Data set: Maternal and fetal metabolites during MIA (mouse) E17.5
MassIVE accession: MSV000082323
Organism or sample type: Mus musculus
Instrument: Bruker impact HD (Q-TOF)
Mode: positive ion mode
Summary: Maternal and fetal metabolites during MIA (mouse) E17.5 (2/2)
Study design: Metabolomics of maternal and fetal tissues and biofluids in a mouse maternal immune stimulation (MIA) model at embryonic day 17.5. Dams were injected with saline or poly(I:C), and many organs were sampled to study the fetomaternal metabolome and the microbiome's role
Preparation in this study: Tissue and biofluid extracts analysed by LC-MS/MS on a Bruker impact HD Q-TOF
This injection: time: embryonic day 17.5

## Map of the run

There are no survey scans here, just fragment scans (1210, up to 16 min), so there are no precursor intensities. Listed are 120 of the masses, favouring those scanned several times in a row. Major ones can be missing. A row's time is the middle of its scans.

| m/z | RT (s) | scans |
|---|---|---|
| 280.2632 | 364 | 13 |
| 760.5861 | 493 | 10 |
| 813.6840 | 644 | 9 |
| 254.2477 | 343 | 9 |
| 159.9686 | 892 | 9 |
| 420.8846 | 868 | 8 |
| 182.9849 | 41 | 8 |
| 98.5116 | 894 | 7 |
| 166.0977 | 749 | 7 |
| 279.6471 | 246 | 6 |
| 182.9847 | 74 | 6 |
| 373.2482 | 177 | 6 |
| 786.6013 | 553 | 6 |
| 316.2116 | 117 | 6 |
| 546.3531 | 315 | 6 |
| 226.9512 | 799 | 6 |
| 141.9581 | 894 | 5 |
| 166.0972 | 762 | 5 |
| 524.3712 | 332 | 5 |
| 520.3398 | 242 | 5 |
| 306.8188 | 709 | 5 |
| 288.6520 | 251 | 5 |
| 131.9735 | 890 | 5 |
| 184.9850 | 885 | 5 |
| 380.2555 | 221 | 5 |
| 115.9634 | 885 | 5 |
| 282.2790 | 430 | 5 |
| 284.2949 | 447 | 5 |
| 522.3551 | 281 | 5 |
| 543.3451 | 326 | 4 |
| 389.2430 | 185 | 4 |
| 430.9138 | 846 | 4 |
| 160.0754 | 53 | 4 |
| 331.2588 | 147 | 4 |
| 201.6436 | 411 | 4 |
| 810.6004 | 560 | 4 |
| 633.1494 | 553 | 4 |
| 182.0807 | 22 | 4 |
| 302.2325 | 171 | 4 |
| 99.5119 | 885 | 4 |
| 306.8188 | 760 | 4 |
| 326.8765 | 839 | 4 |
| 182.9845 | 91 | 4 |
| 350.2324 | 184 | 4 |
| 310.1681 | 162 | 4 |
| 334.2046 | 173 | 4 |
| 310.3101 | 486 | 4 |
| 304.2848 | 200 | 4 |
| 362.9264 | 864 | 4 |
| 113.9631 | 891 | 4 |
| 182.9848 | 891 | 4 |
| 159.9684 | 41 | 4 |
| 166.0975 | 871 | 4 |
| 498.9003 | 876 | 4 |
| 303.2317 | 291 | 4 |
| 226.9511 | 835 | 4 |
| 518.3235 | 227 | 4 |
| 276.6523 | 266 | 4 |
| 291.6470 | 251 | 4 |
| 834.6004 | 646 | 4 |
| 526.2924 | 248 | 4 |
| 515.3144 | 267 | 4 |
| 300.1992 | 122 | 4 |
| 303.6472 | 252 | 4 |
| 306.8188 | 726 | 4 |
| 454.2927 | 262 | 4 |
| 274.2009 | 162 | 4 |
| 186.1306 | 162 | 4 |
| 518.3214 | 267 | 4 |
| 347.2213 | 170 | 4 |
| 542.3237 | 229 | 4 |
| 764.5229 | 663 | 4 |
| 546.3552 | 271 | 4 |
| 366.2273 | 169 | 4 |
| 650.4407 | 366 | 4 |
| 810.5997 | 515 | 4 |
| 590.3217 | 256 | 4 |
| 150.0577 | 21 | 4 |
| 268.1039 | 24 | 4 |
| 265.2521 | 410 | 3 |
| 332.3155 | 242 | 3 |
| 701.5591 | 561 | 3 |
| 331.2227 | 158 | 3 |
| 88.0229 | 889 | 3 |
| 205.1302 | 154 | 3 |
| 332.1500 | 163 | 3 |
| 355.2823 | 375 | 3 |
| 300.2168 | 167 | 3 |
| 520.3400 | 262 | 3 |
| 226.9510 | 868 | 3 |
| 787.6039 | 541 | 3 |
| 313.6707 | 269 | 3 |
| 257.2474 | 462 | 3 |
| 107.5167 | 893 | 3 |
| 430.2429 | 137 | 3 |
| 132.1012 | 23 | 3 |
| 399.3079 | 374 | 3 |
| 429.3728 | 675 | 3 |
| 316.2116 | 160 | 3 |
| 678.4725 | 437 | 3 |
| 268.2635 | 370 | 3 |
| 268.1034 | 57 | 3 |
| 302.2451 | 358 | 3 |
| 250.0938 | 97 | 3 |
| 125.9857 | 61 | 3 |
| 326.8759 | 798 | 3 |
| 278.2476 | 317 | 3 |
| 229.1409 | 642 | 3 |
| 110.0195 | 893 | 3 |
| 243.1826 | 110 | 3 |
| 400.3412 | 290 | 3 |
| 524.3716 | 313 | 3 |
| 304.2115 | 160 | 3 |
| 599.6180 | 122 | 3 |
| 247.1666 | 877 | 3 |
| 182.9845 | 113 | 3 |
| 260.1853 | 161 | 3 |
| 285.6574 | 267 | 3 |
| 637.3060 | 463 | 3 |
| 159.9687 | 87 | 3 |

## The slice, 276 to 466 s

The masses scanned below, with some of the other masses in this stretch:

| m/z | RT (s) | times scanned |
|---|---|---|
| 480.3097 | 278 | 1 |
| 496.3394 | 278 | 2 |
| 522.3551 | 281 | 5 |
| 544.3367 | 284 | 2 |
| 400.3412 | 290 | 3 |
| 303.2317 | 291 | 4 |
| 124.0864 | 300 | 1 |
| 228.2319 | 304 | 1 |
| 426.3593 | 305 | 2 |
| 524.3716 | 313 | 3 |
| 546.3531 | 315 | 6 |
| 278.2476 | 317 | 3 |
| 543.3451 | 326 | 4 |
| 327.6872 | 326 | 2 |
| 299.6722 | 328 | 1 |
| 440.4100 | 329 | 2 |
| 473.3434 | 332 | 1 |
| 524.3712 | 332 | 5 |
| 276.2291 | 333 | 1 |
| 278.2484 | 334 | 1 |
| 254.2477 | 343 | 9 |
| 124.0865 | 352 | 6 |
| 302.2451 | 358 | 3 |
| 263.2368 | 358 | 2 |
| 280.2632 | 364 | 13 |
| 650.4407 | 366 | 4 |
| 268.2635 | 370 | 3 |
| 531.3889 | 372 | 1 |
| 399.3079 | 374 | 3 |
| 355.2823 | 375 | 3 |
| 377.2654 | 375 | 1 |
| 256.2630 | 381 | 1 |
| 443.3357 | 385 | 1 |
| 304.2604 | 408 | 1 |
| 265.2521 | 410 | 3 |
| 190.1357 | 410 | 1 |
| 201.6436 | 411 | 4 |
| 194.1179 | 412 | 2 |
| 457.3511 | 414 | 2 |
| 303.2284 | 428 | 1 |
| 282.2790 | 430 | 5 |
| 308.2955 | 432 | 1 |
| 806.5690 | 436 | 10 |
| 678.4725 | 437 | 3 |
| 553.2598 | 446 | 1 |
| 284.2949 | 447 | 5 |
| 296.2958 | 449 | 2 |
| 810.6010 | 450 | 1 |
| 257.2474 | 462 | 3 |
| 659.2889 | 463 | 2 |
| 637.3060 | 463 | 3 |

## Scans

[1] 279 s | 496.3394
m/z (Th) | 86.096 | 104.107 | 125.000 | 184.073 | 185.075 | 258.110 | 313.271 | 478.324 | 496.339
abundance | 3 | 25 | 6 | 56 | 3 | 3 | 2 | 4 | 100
Fragment formulas: 184.073 C5H15NO4P+, 125.000 C2H6O4P+, 104.107 C5H14NO+. LPC 16:0, C24H50NO7P, [M+H]+; lysophosphatidylcholine by its class-specific fragments.

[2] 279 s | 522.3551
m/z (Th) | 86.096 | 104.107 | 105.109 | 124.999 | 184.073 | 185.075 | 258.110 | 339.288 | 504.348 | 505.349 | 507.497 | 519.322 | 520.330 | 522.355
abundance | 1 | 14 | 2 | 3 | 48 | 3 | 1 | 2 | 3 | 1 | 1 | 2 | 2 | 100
Fragment formulas: 504.348 C26H51NO6P+, 184.073 C5H15NO4P+, 104.107 C5H14NO+. [M+H]+ of LPC 18:1, C26H52NO7P (rule-based lipid annotation).

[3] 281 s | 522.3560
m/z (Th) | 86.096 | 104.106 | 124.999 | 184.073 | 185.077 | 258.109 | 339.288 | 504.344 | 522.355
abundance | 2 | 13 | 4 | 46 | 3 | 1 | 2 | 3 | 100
Level 3: LPC 18:1 | C26H52NO7P | [M+H]+.

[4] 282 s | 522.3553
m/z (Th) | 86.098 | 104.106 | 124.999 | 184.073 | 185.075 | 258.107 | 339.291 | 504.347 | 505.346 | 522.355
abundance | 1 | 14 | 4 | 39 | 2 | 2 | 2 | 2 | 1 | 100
LPC 18:1, C26H52NO7P, [M+H]+; lysophosphatidylcholine by its class-specific fragments.

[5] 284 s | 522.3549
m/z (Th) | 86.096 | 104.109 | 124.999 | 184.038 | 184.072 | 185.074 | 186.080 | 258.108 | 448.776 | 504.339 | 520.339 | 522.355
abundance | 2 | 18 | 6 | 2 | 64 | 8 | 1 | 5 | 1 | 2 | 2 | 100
Fragments: 184.072 C5H15NO4P+, 124.999 C2H6O4P+. The ion is C26H53NO7P+. (p = 1.00) Class: Glycerophospholipids.

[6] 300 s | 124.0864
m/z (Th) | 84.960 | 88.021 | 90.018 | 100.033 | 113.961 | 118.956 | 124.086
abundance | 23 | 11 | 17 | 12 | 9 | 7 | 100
Best ion formula, uncertain: C6H10N3+. A better scan would help confirm this.

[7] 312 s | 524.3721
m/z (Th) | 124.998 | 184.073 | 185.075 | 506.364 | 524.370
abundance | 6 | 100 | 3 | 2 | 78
The ion is C26H55NO7P+. (p = 1.00)

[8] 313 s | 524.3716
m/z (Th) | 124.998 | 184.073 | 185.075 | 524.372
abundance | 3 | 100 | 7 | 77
The ion is C26H55NO7P+. (p = 1.00) Class: Glycerophospholipids.

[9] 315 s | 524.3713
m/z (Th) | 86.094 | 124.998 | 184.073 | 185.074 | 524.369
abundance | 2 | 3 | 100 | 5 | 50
The ion is C26H55NO7P+. (p = 1.00) Class: Glycerophospholipids.

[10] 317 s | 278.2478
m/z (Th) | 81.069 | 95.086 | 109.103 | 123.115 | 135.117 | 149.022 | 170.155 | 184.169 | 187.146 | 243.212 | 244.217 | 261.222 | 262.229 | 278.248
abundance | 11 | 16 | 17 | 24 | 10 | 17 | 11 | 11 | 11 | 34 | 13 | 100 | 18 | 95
Assigned product ions: 261.222 C18H29O+, 243.212 C18H27+, 95.086 C7H11+, 81.069 C6H9+. The ion is C18H32NO+. (p = 0.91)

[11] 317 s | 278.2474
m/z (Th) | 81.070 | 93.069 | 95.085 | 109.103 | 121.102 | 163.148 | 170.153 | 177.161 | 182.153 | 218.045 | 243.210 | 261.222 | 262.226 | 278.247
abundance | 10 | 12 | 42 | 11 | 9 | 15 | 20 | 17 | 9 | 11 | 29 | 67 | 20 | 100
Losses from the precursor: NH3 to 261.222, H2O + NH3 to 243.210. Likely the lipid FA 18:3 amide (C18H31NO, [M+H]+). (p = 0.70)

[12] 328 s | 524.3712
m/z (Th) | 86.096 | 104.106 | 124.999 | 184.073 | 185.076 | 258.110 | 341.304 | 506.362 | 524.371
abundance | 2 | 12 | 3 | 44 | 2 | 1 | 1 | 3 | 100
Fragments are those of a lysophosphatidylcholine. Mass fits LPC 18:0, C26H54NO7P, as [M+H]+.

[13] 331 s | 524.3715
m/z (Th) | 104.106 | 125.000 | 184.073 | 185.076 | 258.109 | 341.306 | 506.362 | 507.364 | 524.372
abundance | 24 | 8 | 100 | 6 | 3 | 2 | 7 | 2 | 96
Fragments are those of a lysophosphatidylcholine. Mass fits LPC 18:0, C26H54NO7P, as [M+H]+.

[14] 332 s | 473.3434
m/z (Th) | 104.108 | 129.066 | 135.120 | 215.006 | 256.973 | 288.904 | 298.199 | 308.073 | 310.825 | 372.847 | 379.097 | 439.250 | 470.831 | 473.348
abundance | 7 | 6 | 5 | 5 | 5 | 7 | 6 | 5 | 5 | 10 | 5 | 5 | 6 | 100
Best ion formula, uncertain: C24H50NaO7+. This ion alone may not settle the call.

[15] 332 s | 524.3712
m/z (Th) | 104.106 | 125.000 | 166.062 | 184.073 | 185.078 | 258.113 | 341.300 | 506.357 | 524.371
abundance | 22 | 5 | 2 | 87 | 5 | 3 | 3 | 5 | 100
Level 3: LPC 18:0 | C26H54NO7P | [M+H]+.

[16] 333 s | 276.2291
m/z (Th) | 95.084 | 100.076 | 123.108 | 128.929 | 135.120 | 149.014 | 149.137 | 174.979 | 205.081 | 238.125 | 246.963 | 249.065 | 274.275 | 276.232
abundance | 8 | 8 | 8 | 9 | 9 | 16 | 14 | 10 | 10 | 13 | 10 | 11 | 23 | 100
The ion is C16H31NNaO+. This ion alone may not settle the call.

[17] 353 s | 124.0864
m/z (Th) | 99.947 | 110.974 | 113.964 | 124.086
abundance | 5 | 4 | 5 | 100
Best ion formula, uncertain: C6H10N3+.

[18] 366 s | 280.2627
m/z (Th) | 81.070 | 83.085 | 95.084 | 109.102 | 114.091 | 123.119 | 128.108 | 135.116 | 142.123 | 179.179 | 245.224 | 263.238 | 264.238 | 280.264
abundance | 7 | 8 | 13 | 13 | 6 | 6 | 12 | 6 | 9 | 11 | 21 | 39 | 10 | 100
Tentatively the lipid FA 18:2 amide (C18H33NO, [M+H]+). (p = 0.69)

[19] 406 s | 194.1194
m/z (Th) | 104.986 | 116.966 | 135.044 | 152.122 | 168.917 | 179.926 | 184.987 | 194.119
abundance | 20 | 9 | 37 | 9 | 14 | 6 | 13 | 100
Best ion formula, uncertain: C11H16NO2+. A better scan would help confirm this.

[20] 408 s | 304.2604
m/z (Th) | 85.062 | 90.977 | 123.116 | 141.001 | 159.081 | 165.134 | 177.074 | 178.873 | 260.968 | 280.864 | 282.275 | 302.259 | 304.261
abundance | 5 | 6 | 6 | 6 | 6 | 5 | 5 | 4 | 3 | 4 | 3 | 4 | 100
The ion is C18H35NNaO+. This ion alone may not settle the call.

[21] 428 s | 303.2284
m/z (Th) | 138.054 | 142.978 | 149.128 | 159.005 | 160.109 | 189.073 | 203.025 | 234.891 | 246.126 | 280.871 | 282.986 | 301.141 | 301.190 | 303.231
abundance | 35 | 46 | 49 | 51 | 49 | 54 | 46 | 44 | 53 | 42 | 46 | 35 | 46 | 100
The ion is C18H32NaO2+. This ion alone may not settle the call. Some main peaks are unassigned, so the spectrum may be mixed.

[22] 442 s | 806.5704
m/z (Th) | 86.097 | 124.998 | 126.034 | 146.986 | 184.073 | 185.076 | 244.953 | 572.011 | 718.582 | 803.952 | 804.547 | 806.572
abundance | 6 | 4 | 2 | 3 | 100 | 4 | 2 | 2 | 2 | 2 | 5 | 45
Likely formula C46H80NO8P ([M+H]+, ion C46H81NO8P+). (p = 0.98) Class: Glycerophospholipids.

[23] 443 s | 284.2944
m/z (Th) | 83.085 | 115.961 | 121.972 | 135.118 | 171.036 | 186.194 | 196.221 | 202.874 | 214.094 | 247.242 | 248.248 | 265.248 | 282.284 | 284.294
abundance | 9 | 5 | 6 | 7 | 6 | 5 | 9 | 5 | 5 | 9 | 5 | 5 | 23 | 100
Best ion formula, uncertain: C18H38NO+.

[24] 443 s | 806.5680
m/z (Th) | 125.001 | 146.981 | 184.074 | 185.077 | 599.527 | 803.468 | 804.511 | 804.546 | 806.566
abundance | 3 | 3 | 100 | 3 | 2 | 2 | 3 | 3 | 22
Likely the lipid PC 38:6 (C46H80NO8P, [M+H]+). A better scan would help confirm this. (p = 0.81)

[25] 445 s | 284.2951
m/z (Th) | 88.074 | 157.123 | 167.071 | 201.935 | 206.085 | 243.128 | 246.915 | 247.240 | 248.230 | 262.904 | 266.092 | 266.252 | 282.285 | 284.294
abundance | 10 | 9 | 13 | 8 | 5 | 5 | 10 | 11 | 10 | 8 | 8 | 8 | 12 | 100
Likely formula C18H37NO ([M+H]+, ion C18H38NO+).

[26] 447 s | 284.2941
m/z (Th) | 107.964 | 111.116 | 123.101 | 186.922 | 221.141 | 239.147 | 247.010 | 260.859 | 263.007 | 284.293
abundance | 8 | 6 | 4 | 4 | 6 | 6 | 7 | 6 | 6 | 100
Best ion formula, uncertain: C18H38NO+.

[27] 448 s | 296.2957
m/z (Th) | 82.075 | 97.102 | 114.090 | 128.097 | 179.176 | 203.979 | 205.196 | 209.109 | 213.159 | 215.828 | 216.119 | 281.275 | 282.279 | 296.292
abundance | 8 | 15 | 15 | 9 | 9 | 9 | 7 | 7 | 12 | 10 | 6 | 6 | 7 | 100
Best ion formula, uncertain: C19H38NO+.

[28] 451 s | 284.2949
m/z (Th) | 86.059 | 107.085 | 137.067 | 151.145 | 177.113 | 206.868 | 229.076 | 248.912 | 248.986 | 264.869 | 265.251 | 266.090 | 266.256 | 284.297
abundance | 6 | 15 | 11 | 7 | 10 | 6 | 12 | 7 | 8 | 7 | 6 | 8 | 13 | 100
Fragments: 107.085 C8H11+, 86.059 C4H8NO+. The ion is C18H38NO+.

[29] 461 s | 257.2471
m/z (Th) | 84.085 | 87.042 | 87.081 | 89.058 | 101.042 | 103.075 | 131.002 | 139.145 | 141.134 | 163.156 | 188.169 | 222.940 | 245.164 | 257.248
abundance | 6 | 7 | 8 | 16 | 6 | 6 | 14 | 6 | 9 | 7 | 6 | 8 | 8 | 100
Likely formula C16H32O2 ([M+H]+, ion C16H33O2+).

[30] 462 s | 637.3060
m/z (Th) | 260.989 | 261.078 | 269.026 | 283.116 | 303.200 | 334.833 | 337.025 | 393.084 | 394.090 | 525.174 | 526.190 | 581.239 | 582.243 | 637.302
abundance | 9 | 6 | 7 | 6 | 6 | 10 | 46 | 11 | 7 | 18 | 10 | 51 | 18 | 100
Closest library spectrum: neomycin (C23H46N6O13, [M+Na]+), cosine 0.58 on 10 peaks; too weak to name it.

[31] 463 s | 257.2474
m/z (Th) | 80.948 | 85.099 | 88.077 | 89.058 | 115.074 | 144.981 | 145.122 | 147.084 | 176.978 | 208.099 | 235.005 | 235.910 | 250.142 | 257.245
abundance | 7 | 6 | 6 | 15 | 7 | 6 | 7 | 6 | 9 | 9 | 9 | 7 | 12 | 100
Likely formula C16H32O2 ([M+H]+, ion C16H33O2+).

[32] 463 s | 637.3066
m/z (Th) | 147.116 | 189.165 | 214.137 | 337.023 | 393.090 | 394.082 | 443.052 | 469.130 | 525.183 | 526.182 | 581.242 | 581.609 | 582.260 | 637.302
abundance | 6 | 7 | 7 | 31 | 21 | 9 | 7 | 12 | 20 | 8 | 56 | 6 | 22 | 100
Losses from the precursor: C4H8 to 581.242. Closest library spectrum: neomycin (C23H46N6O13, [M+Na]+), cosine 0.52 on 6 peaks; too weak to name it.

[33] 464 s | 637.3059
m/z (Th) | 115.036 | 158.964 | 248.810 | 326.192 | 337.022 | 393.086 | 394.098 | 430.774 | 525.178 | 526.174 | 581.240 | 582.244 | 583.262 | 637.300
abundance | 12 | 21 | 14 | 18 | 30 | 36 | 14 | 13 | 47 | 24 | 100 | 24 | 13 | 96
Losses from the precursor: C4H8 to 581.240. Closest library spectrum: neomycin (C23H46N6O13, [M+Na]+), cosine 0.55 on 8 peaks; too weak to name it.

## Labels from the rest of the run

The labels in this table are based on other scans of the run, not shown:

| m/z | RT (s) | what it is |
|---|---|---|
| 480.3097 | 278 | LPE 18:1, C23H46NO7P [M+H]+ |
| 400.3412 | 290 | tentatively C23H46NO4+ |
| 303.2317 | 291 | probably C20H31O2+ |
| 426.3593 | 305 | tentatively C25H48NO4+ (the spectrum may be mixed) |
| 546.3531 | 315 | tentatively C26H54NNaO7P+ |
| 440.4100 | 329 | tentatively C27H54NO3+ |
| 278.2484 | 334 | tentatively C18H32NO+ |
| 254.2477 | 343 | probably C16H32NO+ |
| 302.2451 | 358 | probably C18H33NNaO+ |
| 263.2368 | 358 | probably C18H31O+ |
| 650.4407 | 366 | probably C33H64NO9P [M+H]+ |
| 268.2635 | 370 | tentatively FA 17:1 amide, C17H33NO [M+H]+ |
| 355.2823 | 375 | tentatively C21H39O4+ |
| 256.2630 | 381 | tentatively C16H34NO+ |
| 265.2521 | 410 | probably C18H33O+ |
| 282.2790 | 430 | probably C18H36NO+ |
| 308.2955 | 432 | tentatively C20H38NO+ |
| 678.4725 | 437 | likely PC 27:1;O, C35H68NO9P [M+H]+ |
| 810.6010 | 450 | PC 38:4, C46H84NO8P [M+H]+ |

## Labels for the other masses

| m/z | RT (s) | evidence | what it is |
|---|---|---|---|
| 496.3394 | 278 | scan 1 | LPC 16:0, C24H50NO7P [M+H]+ |
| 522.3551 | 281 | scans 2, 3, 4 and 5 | LPC 18:1, C26H52NO7P [M+H]+ |
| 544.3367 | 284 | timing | probably [M+Na]+ of the molecule that gives 522.3551 (LPC 18:1) |
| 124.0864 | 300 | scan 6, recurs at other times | tentatively C6H10N3+ (perhaps background, or a peak's tail) |
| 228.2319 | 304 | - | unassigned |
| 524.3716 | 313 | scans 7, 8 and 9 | C26H55NO7P+ |
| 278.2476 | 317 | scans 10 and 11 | likely FA 18:3 amide, C18H31NO [M+H]+ |
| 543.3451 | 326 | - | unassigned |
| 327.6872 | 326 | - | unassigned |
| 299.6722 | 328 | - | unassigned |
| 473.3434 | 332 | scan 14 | tentatively C24H50NaO7+ |
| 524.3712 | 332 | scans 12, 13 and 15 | LPC 18:0, C26H54NO7P [M+H]+ |
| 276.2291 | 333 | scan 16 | probably C16H31NNaO+ |
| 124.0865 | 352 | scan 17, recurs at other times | tentatively C6H10N3+ (perhaps background, or a peak's tail) |
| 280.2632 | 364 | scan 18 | tentatively FA 18:2 amide, C18H33NO [M+H]+ |
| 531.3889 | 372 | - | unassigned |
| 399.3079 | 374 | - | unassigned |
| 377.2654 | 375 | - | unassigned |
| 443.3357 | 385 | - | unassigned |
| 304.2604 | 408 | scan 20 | probably C18H35NNaO+ |
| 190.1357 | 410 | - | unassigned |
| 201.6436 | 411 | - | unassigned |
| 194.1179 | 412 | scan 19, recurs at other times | tentatively C11H16NO2+ (perhaps background, or a peak's tail) |
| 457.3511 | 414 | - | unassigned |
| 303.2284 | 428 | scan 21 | probably C18H32NaO2+ (the spectrum may be mixed) |
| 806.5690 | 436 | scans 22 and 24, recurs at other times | likely PC 38:6, C46H80NO8P [M+H]+ (perhaps background, or a peak's tail) |
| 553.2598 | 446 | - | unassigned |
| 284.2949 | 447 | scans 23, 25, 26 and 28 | probably C18H37NO [M+H]+ |
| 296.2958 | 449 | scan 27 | tentatively C19H38NO+ |
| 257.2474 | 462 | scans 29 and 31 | probably C16H32O2 [M+H]+ |
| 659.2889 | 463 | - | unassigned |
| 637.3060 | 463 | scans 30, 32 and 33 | unassigned |

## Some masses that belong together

- At 281 s, 2 masses probably come from one molecule, LPC 18:1 (C26H52NO7P): 522.3551 [M+H]+ and 544.3367 [M+Na]+.